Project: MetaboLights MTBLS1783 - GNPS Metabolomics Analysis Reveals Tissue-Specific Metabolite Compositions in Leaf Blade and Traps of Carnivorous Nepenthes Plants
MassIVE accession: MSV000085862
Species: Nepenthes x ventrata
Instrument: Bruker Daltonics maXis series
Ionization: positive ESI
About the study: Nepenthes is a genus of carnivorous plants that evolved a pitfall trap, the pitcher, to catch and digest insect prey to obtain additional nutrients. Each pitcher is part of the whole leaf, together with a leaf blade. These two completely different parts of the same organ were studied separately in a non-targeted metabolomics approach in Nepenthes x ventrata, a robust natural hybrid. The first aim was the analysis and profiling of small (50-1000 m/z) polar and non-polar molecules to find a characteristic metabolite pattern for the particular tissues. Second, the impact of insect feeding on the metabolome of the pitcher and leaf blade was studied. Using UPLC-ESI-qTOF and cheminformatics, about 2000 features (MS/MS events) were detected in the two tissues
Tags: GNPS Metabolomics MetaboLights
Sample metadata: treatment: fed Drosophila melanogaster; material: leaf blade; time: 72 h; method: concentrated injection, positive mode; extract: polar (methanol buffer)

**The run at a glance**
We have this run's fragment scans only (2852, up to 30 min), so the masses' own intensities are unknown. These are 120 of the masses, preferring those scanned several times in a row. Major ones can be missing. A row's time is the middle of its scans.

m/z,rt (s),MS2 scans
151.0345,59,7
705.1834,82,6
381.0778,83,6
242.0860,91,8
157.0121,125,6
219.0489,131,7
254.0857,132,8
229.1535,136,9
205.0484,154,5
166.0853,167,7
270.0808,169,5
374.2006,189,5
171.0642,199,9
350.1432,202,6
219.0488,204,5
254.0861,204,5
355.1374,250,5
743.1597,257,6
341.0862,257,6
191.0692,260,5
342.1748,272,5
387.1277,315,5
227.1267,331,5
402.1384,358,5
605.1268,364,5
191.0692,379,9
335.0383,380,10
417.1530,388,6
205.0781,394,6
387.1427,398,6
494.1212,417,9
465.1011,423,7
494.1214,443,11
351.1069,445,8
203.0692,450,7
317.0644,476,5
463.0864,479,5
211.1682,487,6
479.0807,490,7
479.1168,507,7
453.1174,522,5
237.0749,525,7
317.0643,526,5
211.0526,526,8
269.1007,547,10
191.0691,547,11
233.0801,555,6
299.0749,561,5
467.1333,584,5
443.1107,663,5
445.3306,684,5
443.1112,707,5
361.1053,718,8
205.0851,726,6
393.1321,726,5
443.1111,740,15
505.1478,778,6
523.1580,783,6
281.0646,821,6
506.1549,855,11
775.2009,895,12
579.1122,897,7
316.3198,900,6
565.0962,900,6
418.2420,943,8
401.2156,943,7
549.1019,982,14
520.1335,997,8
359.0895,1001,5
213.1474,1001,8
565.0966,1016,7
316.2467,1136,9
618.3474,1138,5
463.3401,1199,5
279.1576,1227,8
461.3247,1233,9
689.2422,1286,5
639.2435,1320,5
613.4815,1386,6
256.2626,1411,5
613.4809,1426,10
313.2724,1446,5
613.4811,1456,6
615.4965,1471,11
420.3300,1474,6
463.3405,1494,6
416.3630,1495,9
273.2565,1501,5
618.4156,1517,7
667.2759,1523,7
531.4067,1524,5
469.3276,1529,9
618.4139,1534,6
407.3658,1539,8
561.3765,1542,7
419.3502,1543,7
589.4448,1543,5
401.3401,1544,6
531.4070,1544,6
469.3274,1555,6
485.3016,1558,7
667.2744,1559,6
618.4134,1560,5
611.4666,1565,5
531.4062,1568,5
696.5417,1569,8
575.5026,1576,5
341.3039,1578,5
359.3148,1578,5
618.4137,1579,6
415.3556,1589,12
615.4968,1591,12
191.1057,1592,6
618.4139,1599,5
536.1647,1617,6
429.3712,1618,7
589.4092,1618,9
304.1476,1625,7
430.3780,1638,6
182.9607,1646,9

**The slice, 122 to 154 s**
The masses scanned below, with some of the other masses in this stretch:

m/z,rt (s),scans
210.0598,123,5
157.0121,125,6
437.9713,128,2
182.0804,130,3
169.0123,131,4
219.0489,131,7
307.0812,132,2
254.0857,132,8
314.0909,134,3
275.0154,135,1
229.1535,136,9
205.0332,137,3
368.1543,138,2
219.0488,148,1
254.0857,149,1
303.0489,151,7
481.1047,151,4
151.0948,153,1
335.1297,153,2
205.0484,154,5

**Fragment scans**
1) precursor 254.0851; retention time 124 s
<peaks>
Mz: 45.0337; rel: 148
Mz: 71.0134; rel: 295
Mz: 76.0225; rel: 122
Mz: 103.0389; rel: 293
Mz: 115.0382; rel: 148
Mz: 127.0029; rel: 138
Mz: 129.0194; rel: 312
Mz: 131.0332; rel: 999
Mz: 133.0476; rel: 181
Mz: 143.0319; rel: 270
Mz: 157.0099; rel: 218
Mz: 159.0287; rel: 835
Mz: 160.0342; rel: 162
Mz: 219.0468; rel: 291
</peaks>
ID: Tentative composition C8H16NO8+. Estimated probability 0.61.
Peaks: 45.0337 = C2H5O+; 71.0134 = C3H3O2+; 103.0389 = C4H7O3+; 115.0382 = C5H7O3+; 127.0029 = C5H3O4+; 131.0332 = C5H7O4+; 159.0287 = C6H7O5+

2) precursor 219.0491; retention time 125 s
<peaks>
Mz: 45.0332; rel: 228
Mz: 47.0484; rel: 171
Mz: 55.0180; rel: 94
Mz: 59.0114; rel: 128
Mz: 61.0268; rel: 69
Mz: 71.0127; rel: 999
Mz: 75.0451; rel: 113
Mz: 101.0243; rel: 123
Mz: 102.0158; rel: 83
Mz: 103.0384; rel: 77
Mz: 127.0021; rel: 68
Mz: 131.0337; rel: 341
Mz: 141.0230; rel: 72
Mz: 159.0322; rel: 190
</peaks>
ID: Ion formula C8H11O7+; adduct and structure open. This scan alone may not settle the call. Estimated probability 0.90.
Peaks: 45.0332 = C2H5O+; 47.0484 = C2H7O+; 55.0180 = C3H3O+; 71.0127 = C3H3O2+; 103.0384 = C4H7O3+; 127.0021 = C5H3O4+ (loss of C3H8O3); 131.0337 = C5H7O4+ (loss of C3H4O3)
Possible structures for C8H10O7 [M+H]+ (probability): O=CCOCC(O)C1OC(=O)C(O)=C1O (0.07); dimethyl (2S,3S)-3-hydroxy-5-oxooxolane-2,3-dicarboxylate, COC(=O)C1OC(=O)CC1(O)C(=O)OC (in silico) (0.03); other (0.90)

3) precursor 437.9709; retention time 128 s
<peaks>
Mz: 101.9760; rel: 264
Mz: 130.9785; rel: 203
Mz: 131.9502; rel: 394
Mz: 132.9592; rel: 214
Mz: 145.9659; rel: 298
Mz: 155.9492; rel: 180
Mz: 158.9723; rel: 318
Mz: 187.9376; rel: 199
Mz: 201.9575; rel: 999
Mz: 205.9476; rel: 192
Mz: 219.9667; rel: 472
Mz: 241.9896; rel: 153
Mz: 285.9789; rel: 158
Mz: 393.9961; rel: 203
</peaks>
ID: Reads as inorganic or metal-containing ion. This scan alone may not settle the call. Estimated probability 0.74.

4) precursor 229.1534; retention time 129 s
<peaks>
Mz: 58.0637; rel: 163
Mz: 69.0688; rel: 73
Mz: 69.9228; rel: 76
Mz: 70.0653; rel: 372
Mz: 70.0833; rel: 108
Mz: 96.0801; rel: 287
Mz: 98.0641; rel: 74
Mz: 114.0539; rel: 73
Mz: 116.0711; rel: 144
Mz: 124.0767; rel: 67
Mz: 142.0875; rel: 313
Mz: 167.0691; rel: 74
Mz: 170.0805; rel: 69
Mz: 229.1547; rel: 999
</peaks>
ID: C11H21N2O3+; most likely C11H20N2O3 as [M+H]+. No structure assigned. Estimated probability 0.76. Likely class: Carboxylic acids and derivatives.
Peaks: 69.0688 = C5H9+; 70.0653 = C4H8N+; 96.0801 = C6H10N+; 114.0539 = C5H8NO2+; 116.0711 = C5H10NO2+; 170.0805 = C8H12NO3+ (loss of C3H9N); 229.1547 = C11H21N2O3+ (precursor)

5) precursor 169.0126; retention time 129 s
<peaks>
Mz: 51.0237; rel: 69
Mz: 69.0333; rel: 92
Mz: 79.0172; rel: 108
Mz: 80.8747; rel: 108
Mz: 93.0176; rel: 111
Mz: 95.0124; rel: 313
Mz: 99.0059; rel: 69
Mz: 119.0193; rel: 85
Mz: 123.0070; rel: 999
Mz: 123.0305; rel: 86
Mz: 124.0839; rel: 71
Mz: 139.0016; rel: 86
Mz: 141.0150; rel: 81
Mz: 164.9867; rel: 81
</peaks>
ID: C7H5O5+; most likely C7H4O5 as [M+H]+. No structure assigned. This scan alone may not settle the call. Estimated probability 0.82.
Peaks: 51.0237 = C4H3+; 69.0333 = C4H5O+ (loss of C3O4); 79.0172 = C5H3O+ (loss of C2H2O4); 95.0124 = C5H3O2+ (loss of C2H2O3)
Possible structures for C7H4O5 [M+H]+ (probability): 6-hydroxy-3,4-dioxocyclohexa-1,5-diene-1-carboxylic acid, O=C(O)C1=CC(=O)C(=O)C=C1O (0.09); O=C(O)c1ccc(O)c2ooc12 (0.08); 6-formyl-4-oxopyran-2-carboxylic acid, O=Cc1cc(=O)cc(C(=O)O)o1 (0.03); 3-(2,5-dioxofuran-3-yl)prop-2-enoic acid, O=C(O)C=CC1=CC(=O)OC1=O (0.03); other (0.77)

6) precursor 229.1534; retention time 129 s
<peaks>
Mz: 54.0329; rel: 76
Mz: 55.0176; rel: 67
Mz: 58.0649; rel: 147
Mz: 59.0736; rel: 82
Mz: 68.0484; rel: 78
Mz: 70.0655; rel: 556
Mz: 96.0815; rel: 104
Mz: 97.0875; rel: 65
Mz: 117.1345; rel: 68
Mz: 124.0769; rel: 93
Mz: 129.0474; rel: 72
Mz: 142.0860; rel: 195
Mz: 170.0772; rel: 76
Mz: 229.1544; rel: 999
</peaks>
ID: C11H21N2O3+; most likely C11H20N2O3 as [M+H]+. No structure assigned. Estimated probability 0.72.
Peaks: 54.0329 = C3H4N+; 55.0176 = C3H3O+; 58.0649 = C3H8N+; 68.0484 = C4H6N+; 70.0655 = C4H8N+; 96.0815 = C6H10N+; 142.0860 = C7H12NO2+ (loss of C4H9NO); 229.1544 = C11H21N2O3+ (precursor)

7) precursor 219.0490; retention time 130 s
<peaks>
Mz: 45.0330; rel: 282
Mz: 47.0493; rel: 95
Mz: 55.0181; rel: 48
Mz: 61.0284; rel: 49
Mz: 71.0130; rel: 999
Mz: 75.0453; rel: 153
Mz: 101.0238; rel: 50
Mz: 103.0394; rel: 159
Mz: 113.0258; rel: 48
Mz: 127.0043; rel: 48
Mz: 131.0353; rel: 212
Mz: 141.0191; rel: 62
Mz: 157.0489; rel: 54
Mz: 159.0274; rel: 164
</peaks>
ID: C8H11O7+; most likely C8H10O7 as [M+H]+. No structure assigned. Estimated probability 0.96.
Peaks: 45.0330 = C2H5O+; 47.0493 = C2H7O+; 55.0181 = C3H3O+; 61.0284 = C2H5O2+; 71.0130 = C3H3O2+; 101.0238 = C4H5O3+; 103.0394 = C4H7O3+; 157.0489 = C7H9O4+ (loss of CH2O3)
Possible structures for C8H10O7 [M+H]+ (probability): dimethyl (2S,3S)-3-hydroxy-5-oxooxolane-2,3-dicarboxylate, COC(=O)C1OC(=O)CC1(O)C(=O)OC (in silico) (0.07); COC(=O)C(O)C1OC(=O)C(OC)=C1O (in silico) (0.03); other (0.90)

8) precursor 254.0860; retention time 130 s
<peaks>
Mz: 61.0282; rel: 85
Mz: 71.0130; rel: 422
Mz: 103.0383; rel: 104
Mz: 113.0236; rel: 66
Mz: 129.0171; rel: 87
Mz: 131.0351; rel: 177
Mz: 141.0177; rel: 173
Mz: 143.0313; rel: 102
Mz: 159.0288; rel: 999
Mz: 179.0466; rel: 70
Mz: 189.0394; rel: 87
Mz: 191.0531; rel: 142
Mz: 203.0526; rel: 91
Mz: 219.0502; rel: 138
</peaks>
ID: C8H16NO8+; most likely C8H12O8 as [M+NH4]+. No structure assigned. Estimated probability 0.95.
Peaks: 61.0282 = C2H5O2+; 71.0130 = C3H3O2+; 103.0383 = C4H7O3+; 113.0236 = C5H5O3+; 129.0171 = C5H5O4+; 141.0177 = C6H5O4+; 159.0288 = C6H7O5+; 189.0394 = C7H9O6+; 219.0502 = C8H11O7+ (loss of H2O + NH3)
Possible structures for C8H12O8 [M+NH4]+ (probability): COC(=O)C(O)C(O)(CC(=O)O)C(=O)OC (0.11); COC(=O)C1OC(O)C(O)OC1C(=O)OC (in silico) (0.04); other (0.85)

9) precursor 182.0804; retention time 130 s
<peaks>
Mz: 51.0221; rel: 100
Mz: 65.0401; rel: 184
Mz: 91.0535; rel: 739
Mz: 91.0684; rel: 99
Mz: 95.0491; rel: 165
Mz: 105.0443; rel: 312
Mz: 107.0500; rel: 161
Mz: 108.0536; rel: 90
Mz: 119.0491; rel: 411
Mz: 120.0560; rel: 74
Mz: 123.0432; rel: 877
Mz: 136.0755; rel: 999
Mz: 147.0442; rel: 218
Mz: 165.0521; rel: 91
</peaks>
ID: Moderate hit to Tyrosine, c1cc(O)ccc1CC(N)C(=O)O; C9H11NO3 as [M+H]+. The formula is firmer than the structure. Compound class: Carboxylic acids and derivatives.
Peaks: 91.0535 = C7H7+ (loss of C2H5NO3); 95.0491 = C6H7O+ (loss of C3H5NO2); 119.0491 = C8H7O+ (loss of CH5NO2); 123.0432 = C7H7O2+ (loss of C2H5NO); 136.0755 = C8H10NO+ (loss of CH2O2); 147.0442 = C9H7O2+ (loss of H2O + NH3)

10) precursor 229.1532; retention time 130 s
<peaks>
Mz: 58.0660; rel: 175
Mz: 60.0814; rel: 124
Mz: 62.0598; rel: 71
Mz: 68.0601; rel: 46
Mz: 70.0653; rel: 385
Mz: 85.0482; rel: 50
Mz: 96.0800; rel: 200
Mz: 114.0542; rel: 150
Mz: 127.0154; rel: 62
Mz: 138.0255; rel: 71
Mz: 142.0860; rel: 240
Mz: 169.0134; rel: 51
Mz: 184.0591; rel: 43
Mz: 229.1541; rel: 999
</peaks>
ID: C11H21N2O3+; most likely C11H20N2O3 as [M+H]+. No structure assigned. Estimated probability 0.73.
Peaks: 58.0660 = C3H8N+; 60.0814 = C3H10N+; 62.0598 = C2H8NO+; 70.0653 = C4H8N+; 96.0800 = C6H10N+; 114.0542 = C5H8NO2+; 142.0860 = C7H12NO2+ (loss of C4H9NO); 229.1541 = C11H21N2O3+ (precursor)

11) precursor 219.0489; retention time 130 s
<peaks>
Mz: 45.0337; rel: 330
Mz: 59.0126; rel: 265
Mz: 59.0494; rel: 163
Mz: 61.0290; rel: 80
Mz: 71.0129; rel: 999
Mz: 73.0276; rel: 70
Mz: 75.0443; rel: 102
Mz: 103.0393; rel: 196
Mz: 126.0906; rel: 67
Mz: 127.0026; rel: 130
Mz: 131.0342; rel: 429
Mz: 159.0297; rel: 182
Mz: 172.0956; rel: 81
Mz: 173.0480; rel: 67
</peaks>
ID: Elutes with scan 8, and together they fit one molecule, C8H12O8, as [M+NH4]+ there and [M+H-H2O]+ here. So this ion is probably C8H11O7+.
Peaks: 45.0337 = C2H5O+; 59.0126 = C2H3O2+; 59.0494 = C3H7O+; 61.0290 = C2H5O2+; 71.0129 = C3H3O2+; 73.0276 = C3H5O2+; 75.0443 = C3H7O2+; 103.0393 = C4H7O3+; 127.0026 = C5H3O4+ (loss of C3H8O3); 131.0342 = C5H7O4+ (loss of C3H4O3)
Possible structures for C8H10O7 [M+H]+ (probability): dimethyl (2S,3S)-3-hydroxy-5-oxooxolane-2,3-dicarboxylate, COC(=O)C1OC(=O)CC1(O)C(=O)OC (in silico) (0.07); COC(=O)C(O)C1OC(=O)C(OC)=C1O (in silico) (0.03); other (0.90)

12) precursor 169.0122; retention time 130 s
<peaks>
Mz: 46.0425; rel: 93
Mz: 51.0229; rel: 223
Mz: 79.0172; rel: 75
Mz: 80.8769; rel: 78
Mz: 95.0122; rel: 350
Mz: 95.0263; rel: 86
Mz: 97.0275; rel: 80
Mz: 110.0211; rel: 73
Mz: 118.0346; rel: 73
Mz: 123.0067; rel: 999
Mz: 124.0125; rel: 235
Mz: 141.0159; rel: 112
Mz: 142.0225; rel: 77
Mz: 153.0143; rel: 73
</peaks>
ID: C7H5O5+; most likely C7H4O5 as [M+H]+. No structure assigned. This scan alone may not settle the call. Estimated probability 0.87.
Peaks: 51.0229 = C4H3+; 79.0172 = C5H3O+ (loss of C2H2O4); 95.0122 = C5H3O2+ (loss of C2H2O3); 97.0275 = C5H5O2+ (loss of C2O3)
Possible structures for C7H4O5 [M+H]+ (probability): 3-(2,5-dioxofuran-3-yl)prop-2-enoic acid, O=C(O)C=CC1=CC(=O)OC1=O (0.12); 6-hydroxy-3,4-dioxocyclohexa-1,5-diene-1-carboxylic acid, O=C(O)C1=CC(=O)C(=O)C=C1O (0.06); O=Cc1cc(C(=O)O)oc(=O)c1 (in silico) (0.05); 6-formyl-4-oxopyran-2-carboxylic acid, O=Cc1cc(=O)cc(C(=O)O)o1 (0.04); other (0.73)

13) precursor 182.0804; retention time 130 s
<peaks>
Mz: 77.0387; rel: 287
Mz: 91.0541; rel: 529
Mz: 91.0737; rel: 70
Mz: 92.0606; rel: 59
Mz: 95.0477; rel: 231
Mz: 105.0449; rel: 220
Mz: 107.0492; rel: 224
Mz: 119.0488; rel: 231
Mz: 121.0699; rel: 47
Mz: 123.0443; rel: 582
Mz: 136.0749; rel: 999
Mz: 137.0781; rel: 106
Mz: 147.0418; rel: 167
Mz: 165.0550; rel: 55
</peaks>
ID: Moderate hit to Tyrosine, NC(Cc1ccc(O)cc1)C(=O)O; C9H11NO3 as [M+H]+. The formula is firmer than the structure. Belongs to Organic acids and derivatives > Carboxylic acids and derivatives.
Peaks: 77.0387 = C6H5+; 91.0541 = C7H7+ (loss of C2H5NO3); 107.0492 = C7H7O+ (loss of C2H5NO2); 119.0488 = C8H7O+ (loss of CH5NO2); 123.0443 = C7H7O2+ (loss of C2H5NO); 136.0749 = C8H10NO+ (loss of CH2O2); 165.0550 = C9H9O3+ (loss of NH3)

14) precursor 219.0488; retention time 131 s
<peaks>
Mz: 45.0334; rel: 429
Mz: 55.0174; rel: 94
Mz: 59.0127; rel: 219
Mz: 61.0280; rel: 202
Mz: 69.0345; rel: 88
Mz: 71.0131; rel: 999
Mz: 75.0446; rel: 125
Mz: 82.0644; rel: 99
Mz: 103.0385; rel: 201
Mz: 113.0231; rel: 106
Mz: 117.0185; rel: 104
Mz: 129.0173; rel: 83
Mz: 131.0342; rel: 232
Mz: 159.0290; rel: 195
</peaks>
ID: Appears at about the same time as scan 8, and the two masses fit one molecule, C8H12O8, as [M+NH4]+ there and [M+H-H2O]+ here. That would make the ion C8H11O7+.
Peaks: 45.0334 = C2H5O+; 55.0174 = C3H3O+; 59.0127 = C2H3O2+; 61.0280 = C2H5O2+; 71.0131 = C3H3O2+; 75.0446 = C3H7O2+; 103.0385 = C4H7O3+; 113.0231 = C5H5O3+; 117.0185 = C4H5O4+; 129.0173 = C5H5O4+ (loss of C3H6O3); 131.0342 = C5H7O4+ (loss of C3H4O3); 159.0290 = C6H7O5+ (loss of C2H4O2)
Possible structures for C8H10O7 [M+H]+ (probability): dimethyl (2S,3S)-3-hydroxy-5-oxooxolane-2,3-dicarboxylate, COC(=O)C1OC(=O)CC1(O)C(=O)OC (in silico) (0.07); COC(=O)C(O)C1OC(=O)C(OC)=C1O (in silico) (0.03); other (0.90)

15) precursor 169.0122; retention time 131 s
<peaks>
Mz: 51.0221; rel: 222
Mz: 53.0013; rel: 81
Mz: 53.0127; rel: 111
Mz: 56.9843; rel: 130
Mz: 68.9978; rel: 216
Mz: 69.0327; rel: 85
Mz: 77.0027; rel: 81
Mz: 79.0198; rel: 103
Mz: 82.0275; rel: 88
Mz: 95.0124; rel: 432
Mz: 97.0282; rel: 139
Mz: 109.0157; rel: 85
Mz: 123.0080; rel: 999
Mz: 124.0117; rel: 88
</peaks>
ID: C7H5O5+; most likely C7H4O5 as [M+H]+. No structure assigned. Estimated probability 0.90.
Peaks: 51.0221 = C4H3+; 53.0013 = C3HO+; 68.9978 = C3HO2+; 69.0327 = C4H5O+ (loss of C3O4); 95.0124 = C5H3O2+ (loss of C2H2O3); 97.0282 = C5H5O2+ (loss of C2O3)
Possible structures for C7H4O5 [M+H]+ (probability): 3-(2,5-dioxofuran-3-yl)prop-2-enoic acid, O=C(O)C=CC1=CC(=O)OC1=O (0.19); 6-formyl-4-oxopyran-2-carboxylic acid, O=Cc1cc(=O)cc(C(=O)O)o1 (0.06); O=Cc1cc(C(=O)O)oc(=O)c1 (in silico) (0.05); O=Cc1ccc(C(=O)O)oc1=O (in silico) (0.03); other (0.67)

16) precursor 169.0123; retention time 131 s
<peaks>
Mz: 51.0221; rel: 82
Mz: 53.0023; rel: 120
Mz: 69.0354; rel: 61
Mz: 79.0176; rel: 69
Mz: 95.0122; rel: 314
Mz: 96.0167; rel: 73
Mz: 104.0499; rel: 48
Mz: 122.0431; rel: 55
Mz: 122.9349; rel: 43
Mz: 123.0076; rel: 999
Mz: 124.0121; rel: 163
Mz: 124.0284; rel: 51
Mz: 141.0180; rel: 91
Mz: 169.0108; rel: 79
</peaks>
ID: C7H5O5+; most likely C7H4O5 as [M+H]+. No structure assigned. This scan alone may not settle the call. Estimated probability 0.82.
Peaks: 51.0221 = C4H3+; 53.0023 = C3HO+; 79.0176 = C5H3O+ (loss of C2H2O4); 95.0122 = C5H3O2+ (loss of C2H2O3); 141.0180 = C6H5O4+ (loss of CO)
Possible structures for C7H4O5 [M+H]+ (probability): 6-hydroxy-3,4-dioxocyclohexa-1,5-diene-1-carboxylic acid, O=C(O)C1=CC(=O)C(=O)C=C1O (0.09); O=C(O)c1ccc(O)c2ooc12 (0.08); 6-formyl-4-oxopyran-2-carboxylic acid, O=Cc1cc(=O)cc(C(=O)O)o1 (0.03); 3-(2,5-dioxofuran-3-yl)prop-2-enoic acid, O=C(O)C=CC1=CC(=O)OC1=O (0.03); other (0.77)

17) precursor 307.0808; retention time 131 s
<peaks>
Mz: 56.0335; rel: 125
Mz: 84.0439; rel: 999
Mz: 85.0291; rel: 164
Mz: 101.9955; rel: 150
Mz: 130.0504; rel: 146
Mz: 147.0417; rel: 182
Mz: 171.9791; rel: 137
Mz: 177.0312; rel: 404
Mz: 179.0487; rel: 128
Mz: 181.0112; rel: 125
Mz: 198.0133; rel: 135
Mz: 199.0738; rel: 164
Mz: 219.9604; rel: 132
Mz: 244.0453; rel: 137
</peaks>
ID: Tentative composition C15H15O7+. The call may need more than this one scan. Much of the strong signal is not assigned to this ion.

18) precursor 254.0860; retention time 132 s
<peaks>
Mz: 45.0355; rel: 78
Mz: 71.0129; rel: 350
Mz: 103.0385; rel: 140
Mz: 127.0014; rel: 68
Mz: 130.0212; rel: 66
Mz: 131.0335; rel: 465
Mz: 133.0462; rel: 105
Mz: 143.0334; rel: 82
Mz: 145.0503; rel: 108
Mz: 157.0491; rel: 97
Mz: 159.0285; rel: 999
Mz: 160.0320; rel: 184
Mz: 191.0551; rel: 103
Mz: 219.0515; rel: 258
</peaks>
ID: C8H16NO8+; most likely C8H12O8 as [M+NH4]+. No structure assigned. Estimated probability 0.96.
Peaks: 71.0129 = C3H3O2+; 103.0385 = C4H7O3+; 127.0014 = C5H3O4+; 131.0335 = C5H7O4+; 143.0334 = C6H7O4+; 157.0491 = C7H9O4+; 159.0285 = C6H7O5+; 191.0551 = C7H11O6+ (loss of CH5NO2)
Possible structures for C8H12O8 [M+NH4]+ (probability): COC(=O)C(O)C(O)(CC(=O)O)C(=O)OC (0.11); COC(=O)C1OC(O)C(O)OC1C(=O)OC (in silico) (0.04); other (0.85)

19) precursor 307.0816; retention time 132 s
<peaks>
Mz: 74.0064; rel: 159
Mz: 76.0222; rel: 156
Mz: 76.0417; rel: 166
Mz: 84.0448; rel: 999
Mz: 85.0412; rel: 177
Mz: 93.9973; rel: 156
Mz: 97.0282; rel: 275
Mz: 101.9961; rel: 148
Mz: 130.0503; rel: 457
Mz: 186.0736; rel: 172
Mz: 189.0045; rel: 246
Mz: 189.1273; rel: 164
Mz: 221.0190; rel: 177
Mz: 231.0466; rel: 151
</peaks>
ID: By mass alone: 130.0503 C5H8NO3+, 84.0448 C4H6NO+. Often a marker: 84.0448 (glutamate or glutamine fragment); isomers are possible. No formula scored well. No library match.

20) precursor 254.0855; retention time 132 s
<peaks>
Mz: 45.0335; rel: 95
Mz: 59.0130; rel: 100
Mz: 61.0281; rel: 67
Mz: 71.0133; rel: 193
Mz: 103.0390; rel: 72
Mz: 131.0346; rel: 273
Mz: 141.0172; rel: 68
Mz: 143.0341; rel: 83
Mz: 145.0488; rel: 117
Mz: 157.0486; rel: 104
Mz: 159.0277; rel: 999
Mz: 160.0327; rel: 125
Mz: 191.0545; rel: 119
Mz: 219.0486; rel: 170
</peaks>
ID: C8H16NO8+; most likely C8H12O8 as [M+NH4]+. No structure assigned. Estimated probability 0.97.
Peaks: 45.0335 = C2H5O+; 59.0130 = C2H3O2+; 61.0281 = C2H5O2+; 71.0133 = C3H3O2+; 103.0390 = C4H7O3+; 131.0346 = C5H7O4+; 141.0172 = C6H5O4+; 143.0341 = C6H7O4+; 145.0488 = C6H9O4+; 157.0486 = C7H9O4+; 159.0277 = C6H7O5+; 191.0545 = C7H11O6+ (loss of CH5NO2); 219.0486 = C8H11O7+ (loss of H2O + NH3)
Possible structures for C8H12O8 [M+NH4]+ (probability): COC(=O)C(O)C(O)(CC(=O)O)C(=O)OC (0.11); COC(=O)C1OC(O)C(O)OC1C(=O)OC (in silico) (0.04); other (0.85)

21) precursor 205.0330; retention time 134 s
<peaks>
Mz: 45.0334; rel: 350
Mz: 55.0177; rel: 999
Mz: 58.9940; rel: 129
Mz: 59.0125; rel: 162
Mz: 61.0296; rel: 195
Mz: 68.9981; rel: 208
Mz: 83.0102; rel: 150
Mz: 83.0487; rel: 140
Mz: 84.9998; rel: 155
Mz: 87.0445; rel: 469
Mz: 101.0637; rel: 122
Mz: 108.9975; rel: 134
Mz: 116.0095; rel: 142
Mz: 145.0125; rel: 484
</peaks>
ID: Ion formula C7H9O7+; adduct and structure open. Estimated probability 0.96.
Peaks: 45.0334 = C2H5O+; 55.0177 = C3H3O+; 59.0125 = C2H3O2+; 83.0487 = C5H7O+; 87.0445 = C4H7O2+; 145.0125 = C5H5O5+ (loss of C2H4O2)

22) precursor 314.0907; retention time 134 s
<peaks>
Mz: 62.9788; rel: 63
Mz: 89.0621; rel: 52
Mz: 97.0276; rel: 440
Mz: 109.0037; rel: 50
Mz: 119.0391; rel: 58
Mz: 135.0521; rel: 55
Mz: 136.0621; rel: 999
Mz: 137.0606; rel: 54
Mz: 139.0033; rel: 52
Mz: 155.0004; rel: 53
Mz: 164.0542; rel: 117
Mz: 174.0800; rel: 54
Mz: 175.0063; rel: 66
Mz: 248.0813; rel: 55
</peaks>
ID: Tentatively 5'-Deoxy-5'-(methylsulfinyl)adenosine, C[S+]([O-])CC1OC(n2cnc3c(N)ncnc32)C(O)C1O (C11H15N5O4S, [M+H]+). Estimated probability 0.50.
Peaks: 97.0276 = C5H5O2+; 109.0037 = C4HN2O2+; 136.0621 = C5H6N5+; 174.0800 = C5H12N5S+; 175.0063 = C6H7O4S+; 248.0813 = C7H14N5O3S+ (loss of C4H2O)
Possible structures for C11H15N5O4S [M+H]+ (probability): 5'-Deoxy-5'-(methylsulfinyl)adenosine, C[S+]([O-])CC1OC(n2cnc3c(N)ncnc32)C(O)C1O (0.50); other (0.50)

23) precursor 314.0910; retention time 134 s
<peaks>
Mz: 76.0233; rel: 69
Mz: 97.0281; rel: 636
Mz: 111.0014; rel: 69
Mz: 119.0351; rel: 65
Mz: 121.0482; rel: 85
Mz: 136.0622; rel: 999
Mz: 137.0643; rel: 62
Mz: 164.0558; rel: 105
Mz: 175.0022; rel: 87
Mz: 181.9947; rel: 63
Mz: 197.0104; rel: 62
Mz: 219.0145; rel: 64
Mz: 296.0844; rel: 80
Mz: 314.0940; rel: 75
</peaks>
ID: Tentatively 5'-Deoxy-5'-(methylsulfinyl)adenosine, C[S+]([O-])CC1OC(n2cnc3c(N)ncnc32)C(O)C1O (C11H15N5O4S, [M+H]+). Estimated probability 0.50.
Peaks: 97.0281 = C5H5O2+; 111.0014 = C4H3N2S+; 119.0351 = C5H3N4+; 136.0622 = C5H6N5+; 164.0558 = C6H6N5O+; 314.0940 = C11H16N5O4S+ (precursor)
Possible structures for C11H15N5O4S [M+H]+ (probability): 5'-Deoxy-5'-(methylsulfinyl)adenosine, C[S+]([O-])CC1OC(n2cnc3c(N)ncnc32)C(O)C1O (0.50); other (0.50)

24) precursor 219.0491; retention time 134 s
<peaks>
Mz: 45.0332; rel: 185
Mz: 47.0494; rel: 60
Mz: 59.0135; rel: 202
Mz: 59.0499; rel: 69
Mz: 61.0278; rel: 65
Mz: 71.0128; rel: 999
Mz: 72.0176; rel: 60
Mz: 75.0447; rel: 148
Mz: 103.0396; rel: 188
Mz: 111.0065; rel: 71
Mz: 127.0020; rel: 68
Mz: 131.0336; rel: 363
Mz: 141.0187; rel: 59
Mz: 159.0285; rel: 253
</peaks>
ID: Elutes with scan 8, and the two masses fit one molecule, C8H12O8, as [M+NH4]+ there and [M+H-H2O]+ here. That would make the ion C8H11O7+.
Peaks: 45.0332 = C2H5O+; 47.0494 = C2H7O+; 59.0135 = C2H3O2+; 59.0499 = C3H7O+; 61.0278 = C2H5O2+; 71.0128 = C3H3O2+; 75.0447 = C3H7O2+; 103.0396 = C4H7O3+; 111.0065 = C5H3O3+; 127.0020 = C5H3O4+ (loss of C3H8O3); 131.0336 = C5H7O4+ (loss of C3H4O3); 141.0187 = C6H5O4+ (loss of C2H6O3); 159.0285 = C6H7O5+ (loss of C2H4O2)
Possible structures for C8H10O7 [M+H]+ (probability): dimethyl (2S,3S)-3-hydroxy-5-oxooxolane-2,3-dicarboxylate, COC(=O)C1OC(=O)CC1(O)C(=O)OC (in silico) (0.07); COC(=O)C(O)C1OC(=O)C(OC)=C1O (in silico) (0.03); other (0.90)

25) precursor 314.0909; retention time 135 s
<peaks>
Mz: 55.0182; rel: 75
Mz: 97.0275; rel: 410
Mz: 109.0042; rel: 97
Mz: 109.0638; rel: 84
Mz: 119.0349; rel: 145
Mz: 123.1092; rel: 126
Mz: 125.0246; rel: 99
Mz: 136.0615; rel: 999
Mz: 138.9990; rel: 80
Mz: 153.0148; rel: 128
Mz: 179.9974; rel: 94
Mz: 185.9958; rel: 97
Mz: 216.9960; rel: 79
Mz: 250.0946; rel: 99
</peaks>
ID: Tentatively 5'-Deoxy-5'-(methylsulfinyl)adenosine, C[S+]([O-])CC1OC(n2cnc3c(N)ncnc32)C(O)C1O (C11H15N5O4S, [M+H]+). Estimated probability 0.56.
Peaks: 55.0182 = C3H3O+; 97.0275 = C5H5O2+; 109.0638 = C7H9O+; 119.0349 = C5H3N4+; 136.0615 = C5H6N5+; 185.9958 = C5H4N3O3S+
Possible structures for C11H15N5O4S [M+H]+ (probability): 5'-Deoxy-5'-(methylsulfinyl)adenosine, C[S+]([O-])CC1OC(n2cnc3c(N)ncnc32)C(O)C1O (0.56); other (0.44)

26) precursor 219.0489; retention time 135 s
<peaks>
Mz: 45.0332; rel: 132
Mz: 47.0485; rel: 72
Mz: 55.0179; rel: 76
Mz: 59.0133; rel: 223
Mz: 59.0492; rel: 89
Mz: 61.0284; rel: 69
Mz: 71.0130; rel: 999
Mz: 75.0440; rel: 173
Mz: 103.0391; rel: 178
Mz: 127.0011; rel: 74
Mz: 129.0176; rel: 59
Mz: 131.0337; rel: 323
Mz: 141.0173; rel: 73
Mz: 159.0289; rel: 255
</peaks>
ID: Appears at about the same time as scan 8, and together they fit one molecule, C8H12O8, as [M+NH4]+ there and [M+H-H2O]+ here. The ion is then C8H11O7+.
Peaks: 45.0332 = C2H5O+; 47.0485 = C2H7O+; 55.0179 = C3H3O+; 59.0133 = C2H3O2+; 59.0492 = C3H7O+; 61.0284 = C2H5O2+; 71.0130 = C3H3O2+; 75.0440 = C3H7O2+; 103.0391 = C4H7O3+; 129.0176 = C5H5O4+ (loss of C3H6O3); 131.0337 = C5H7O4+ (loss of C3H4O3); 141.0173 = C6H5O4+ (loss of C2H6O3); 159.0289 = C6H7O5+ (loss of C2H4O2)
Possible structures for C8H10O7 [M+H]+ (probability): dimethyl (2S,3S)-3-hydroxy-5-oxooxolane-2,3-dicarboxylate, COC(=O)C1OC(=O)CC1(O)C(=O)OC (in silico) (0.07); COC(=O)C(O)C1OC(=O)C(OC)=C1O (in silico) (0.03); other (0.90)

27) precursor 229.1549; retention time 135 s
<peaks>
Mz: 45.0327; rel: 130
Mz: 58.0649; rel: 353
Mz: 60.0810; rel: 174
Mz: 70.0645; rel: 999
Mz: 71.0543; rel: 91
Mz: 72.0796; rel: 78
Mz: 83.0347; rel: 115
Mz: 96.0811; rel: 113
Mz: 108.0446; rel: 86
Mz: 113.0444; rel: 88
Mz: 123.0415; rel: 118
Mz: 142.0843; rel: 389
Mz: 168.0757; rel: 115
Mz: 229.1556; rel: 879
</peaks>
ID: Tentative composition C11H21N2O3+. Estimated probability 0.88. Likely class: Carboxylic acids and derivatives. This scan alone may not settle the call.
Peaks: 45.0327 = C2H5O+; 58.0649 = C3H8N+; 60.0810 = C3H10N+; 70.0645 = C4H8N+; 96.0811 = C6H10N+; 108.0446 = C6H6NO+; 229.1556 = C11H21N2O3+ (precursor)

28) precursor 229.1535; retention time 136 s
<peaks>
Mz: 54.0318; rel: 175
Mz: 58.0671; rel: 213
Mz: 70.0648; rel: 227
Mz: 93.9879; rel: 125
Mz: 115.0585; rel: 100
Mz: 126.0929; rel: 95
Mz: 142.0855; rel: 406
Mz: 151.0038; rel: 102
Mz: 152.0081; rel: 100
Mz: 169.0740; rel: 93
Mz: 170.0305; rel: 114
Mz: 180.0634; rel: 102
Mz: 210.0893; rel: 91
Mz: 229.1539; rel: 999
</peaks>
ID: Ion formula C11H21N2O3+; adduct and structure open. This scan alone may not settle the call.

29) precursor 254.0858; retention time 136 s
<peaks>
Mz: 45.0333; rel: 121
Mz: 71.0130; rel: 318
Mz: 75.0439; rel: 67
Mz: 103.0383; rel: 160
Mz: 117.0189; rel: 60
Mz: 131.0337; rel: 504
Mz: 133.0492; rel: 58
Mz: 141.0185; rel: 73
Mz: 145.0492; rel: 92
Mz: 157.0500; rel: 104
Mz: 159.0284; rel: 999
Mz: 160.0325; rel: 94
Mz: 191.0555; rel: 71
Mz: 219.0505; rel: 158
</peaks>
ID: C8H16NO8+; most likely C8H12O8 as [M+NH4]+. No structure assigned. Estimated probability 0.99.
Peaks: 45.0333 = C2H5O+; 71.0130 = C3H3O2+; 75.0439 = C3H7O2+; 103.0383 = C4H7O3+; 117.0189 = C4H5O4+; 131.0337 = C5H7O4+; 133.0492 = C5H9O4+; 141.0185 = C6H5O4+; 145.0492 = C6H9O4+; 157.0500 = C7H9O4+; 159.0284 = C6H7O5+; 191.0555 = C7H11O6+ (loss of CH5NO2); 219.0505 = C8H11O7+ (loss of H2O + NH3)
Possible structures for C8H12O8 [M+NH4]+ (probability): COC(=O)C(O)C(O)(CC(=O)O)C(=O)OC (0.11); COC(=O)C1OC(O)C(O)OC1C(=O)OC (in silico) (0.04); other (0.85)

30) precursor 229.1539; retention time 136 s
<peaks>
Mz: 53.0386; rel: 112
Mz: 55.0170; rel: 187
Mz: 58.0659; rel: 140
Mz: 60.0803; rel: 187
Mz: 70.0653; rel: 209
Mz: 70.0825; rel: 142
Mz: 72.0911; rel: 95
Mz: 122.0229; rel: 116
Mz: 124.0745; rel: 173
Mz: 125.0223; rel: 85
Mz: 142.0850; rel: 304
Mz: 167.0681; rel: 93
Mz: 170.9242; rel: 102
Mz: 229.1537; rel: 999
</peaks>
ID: Ion formula C11H21N2O3+; adduct and structure open. This scan alone may not settle the call. Estimated probability 0.94.
Peaks: 53.0386 = C4H5+; 55.0170 = C3H3O+; 58.0659 = C3H8N+; 60.0803 = C3H10N+; 70.0653 = C4H8N+; 122.0229 = C6H4NO2+; 124.0745 = C7H10NO+; 125.0223 = C6H5O3+; 142.0850 = C7H12NO2+ (loss of C4H9NO); 229.1537 = C11H21N2O3+ (precursor)

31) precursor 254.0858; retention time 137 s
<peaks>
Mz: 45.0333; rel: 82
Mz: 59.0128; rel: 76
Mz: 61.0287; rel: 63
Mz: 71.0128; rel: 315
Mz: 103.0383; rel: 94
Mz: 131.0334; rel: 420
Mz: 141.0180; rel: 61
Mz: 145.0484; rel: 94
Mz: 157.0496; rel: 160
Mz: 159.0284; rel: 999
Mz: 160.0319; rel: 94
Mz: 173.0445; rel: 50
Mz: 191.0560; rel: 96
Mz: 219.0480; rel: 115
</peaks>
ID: C8H16NO8+; most likely C8H12O8 as [M+NH4]+. No structure assigned. Estimated probability 0.98.
Peaks: 45.0333 = C2H5O+; 59.0128 = C2H3O2+; 61.0287 = C2H5O2+; 71.0128 = C3H3O2+; 103.0383 = C4H7O3+; 131.0334 = C5H7O4+; 141.0180 = C6H5O4+; 145.0484 = C6H9O4+; 157.0496 = C7H9O4+; 159.0284 = C6H7O5+; 173.0445 = C7H9O5+
Possible structures for C8H12O8 [M+NH4]+ (probability): COC(=O)C(O)C(O)(CC(=O)O)C(=O)OC (0.11); COC(=O)C1OC(O)C(O)OC1C(=O)OC (in silico) (0.04); other (0.85)

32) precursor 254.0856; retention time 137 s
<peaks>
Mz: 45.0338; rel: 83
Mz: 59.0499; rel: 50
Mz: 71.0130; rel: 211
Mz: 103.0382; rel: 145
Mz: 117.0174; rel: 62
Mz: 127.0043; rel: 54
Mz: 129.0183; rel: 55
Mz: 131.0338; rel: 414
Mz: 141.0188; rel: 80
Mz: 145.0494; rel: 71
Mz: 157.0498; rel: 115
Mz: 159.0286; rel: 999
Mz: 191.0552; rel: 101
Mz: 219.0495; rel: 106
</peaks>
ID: C8H16NO8+; most likely C8H12O8 as [M+NH4]+. No structure assigned. Estimated probability 0.98.
Peaks: 45.0338 = C2H5O+; 59.0499 = C3H7O+; 71.0130 = C3H3O2+; 103.0382 = C4H7O3+; 117.0174 = C4H5O4+; 129.0183 = C5H5O4+; 131.0338 = C5H7O4+; 141.0188 = C6H5O4+; 145.0494 = C6H9O4+; 157.0498 = C7H9O4+; 159.0286 = C6H7O5+; 191.0552 = C7H11O6+ (loss of CH5NO2); 219.0495 = C8H11O7+ (loss of H2O + NH3)
Possible structures for C8H12O8 [M+NH4]+ (probability): COC(=O)C(O)C(O)(CC(=O)O)C(=O)OC (0.11); COC(=O)C1OC(O)C(O)OC1C(=O)OC (in silico) (0.04); other (0.85)

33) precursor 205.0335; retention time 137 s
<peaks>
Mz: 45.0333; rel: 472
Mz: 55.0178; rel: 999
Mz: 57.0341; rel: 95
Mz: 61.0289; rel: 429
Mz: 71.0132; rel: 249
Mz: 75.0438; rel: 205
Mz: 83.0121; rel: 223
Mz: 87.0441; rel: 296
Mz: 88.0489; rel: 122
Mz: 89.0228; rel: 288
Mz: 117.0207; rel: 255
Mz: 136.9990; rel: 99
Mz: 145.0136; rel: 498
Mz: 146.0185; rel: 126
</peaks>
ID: C7H9O7+; most likely C7H8O7 as [M+H]+. No structure assigned. Estimated probability 0.82.
Peaks: 45.0333 = C2H5O+; 55.0178 = C3H3O+; 57.0341 = C3H5O+; 61.0289 = C2H5O2+; 71.0132 = C3H3O2+; 75.0438 = C3H7O2+; 83.0121 = C4H3O2+; 87.0441 = C4H7O2+; 89.0228 = C3H5O3+; 145.0136 = C5H5O5+ (loss of C2H4O2)
Possible structures for C7H8O7 [M+H]+ (probability): COC(=O)C(O)C1COC(=O)C(=O)O1 (in silico) (0.08); dimethyl 2-oxo-1,3-dioxolane-4,5-dicarboxylate, COC(=O)C1OC(=O)OC1C(=O)OC (0.06); COC(=O)C1OC(=O)C(=O)OC1CO (in silico) (0.03); other (0.83)

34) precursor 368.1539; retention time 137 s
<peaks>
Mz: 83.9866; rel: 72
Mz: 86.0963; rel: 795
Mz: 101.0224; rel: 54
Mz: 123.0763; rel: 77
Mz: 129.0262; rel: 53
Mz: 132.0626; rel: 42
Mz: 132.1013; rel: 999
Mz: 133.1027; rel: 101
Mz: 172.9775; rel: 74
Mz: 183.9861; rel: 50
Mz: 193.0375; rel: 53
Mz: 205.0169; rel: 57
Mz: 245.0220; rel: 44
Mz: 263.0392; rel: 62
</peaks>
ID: By mass alone: 101.0224 C4H5O3+, 86.0963 C5H12N+. Often a marker: 86.0963 (leucine or isoleucine immonium); isomers are possible. No formula scored well. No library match.

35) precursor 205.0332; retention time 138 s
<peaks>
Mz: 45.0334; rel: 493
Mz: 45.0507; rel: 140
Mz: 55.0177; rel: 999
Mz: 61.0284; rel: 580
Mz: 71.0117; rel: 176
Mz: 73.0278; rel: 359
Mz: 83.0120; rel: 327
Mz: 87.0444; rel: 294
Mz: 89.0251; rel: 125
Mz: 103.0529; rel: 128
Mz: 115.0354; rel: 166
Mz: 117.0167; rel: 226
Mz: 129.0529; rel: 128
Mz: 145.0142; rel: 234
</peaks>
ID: C7H9O7+; most likely C7H8O7 as [M+H]+. No structure assigned. Estimated probability 0.82.
Peaks: 45.0334 = C2H5O+; 55.0177 = C3H3O+; 61.0284 = C2H5O2+; 71.0117 = C3H3O2+; 73.0278 = C3H5O2+; 83.0120 = C4H3O2+; 87.0444 = C4H7O2+
Possible structures for C7H8O7 [M+H]+ (probability): COC(=O)C(O)C1COC(=O)C(=O)O1 (in silico) (0.08); dimethyl 2-oxo-1,3-dioxolane-4,5-dicarboxylate, COC(=O)C1OC(=O)OC1C(=O)OC (0.06); COC(=O)C1OC(=O)C(=O)OC1CO (in silico) (0.03); other (0.83)

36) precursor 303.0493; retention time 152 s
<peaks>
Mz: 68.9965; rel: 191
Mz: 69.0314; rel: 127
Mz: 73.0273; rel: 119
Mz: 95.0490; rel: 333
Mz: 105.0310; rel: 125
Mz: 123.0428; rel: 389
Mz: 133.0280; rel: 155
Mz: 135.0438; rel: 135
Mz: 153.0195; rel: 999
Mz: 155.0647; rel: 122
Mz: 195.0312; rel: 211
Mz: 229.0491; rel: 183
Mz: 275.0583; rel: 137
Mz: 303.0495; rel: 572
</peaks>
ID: Ion formula C15H11O7+; adduct and structure open.

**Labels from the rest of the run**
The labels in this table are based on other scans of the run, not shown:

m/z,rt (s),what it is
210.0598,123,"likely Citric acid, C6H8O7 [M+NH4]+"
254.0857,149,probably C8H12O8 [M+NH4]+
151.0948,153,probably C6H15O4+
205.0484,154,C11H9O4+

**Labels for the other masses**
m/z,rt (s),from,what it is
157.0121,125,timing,probably [M+H-2H2O]+ of the molecule that gives 210.0598 (likely Citric acid)
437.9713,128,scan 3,probably an inorganic or metal-containing ion
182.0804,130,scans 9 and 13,"tentatively Tyrosine or an isomer, C9H11NO3 [M+H]+"
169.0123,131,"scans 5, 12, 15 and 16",probably C7H4O5 [M+H]+
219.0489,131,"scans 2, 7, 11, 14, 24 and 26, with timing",probably [M+H-H2O]+ of the molecule that gives 254.0857 (C8H12O8)
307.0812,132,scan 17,tentatively C15H15O7+ (the spectrum may be mixed)
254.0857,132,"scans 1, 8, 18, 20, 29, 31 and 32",probably C8H12O8 [M+NH4]+
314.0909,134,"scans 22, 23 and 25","tentatively 5'-Deoxy-5'-(methylsulfinyl)adenosine, C11H15N5O4S [M+H]+"
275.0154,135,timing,probably [M+K]+ of the molecule that gives 254.0857 (C8H12O8)
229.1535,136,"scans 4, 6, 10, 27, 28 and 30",probably C11H20N2O3 [M+H]+
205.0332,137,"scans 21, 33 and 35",probably C7H8O7 [M+H]+
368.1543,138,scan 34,unknown
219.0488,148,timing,probably [M+H-H2O]+ of the molecule that gives 254.0857 (C8H12O8)
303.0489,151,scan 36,probably C15H11O7+
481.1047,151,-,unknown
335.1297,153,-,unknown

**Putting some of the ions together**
- At 123 s, 2 masses probably come from one molecule, likely Citric acid (C6H8O7): 210.0598 [M+NH4]+ and 157.0121 [M+H-2H2O]+.
- At 132 s, 3 masses probably come from one molecule, C8H12O8: 254.0857 [M+NH4]+, 275.0154 [M+K]+ and 219.0489 [M+H-H2O]+.
- At 149 s, 2 masses probably come from one molecule, C8H12O8: 254.0857 [M+NH4]+ and 219.0488 [M+H-H2O]+.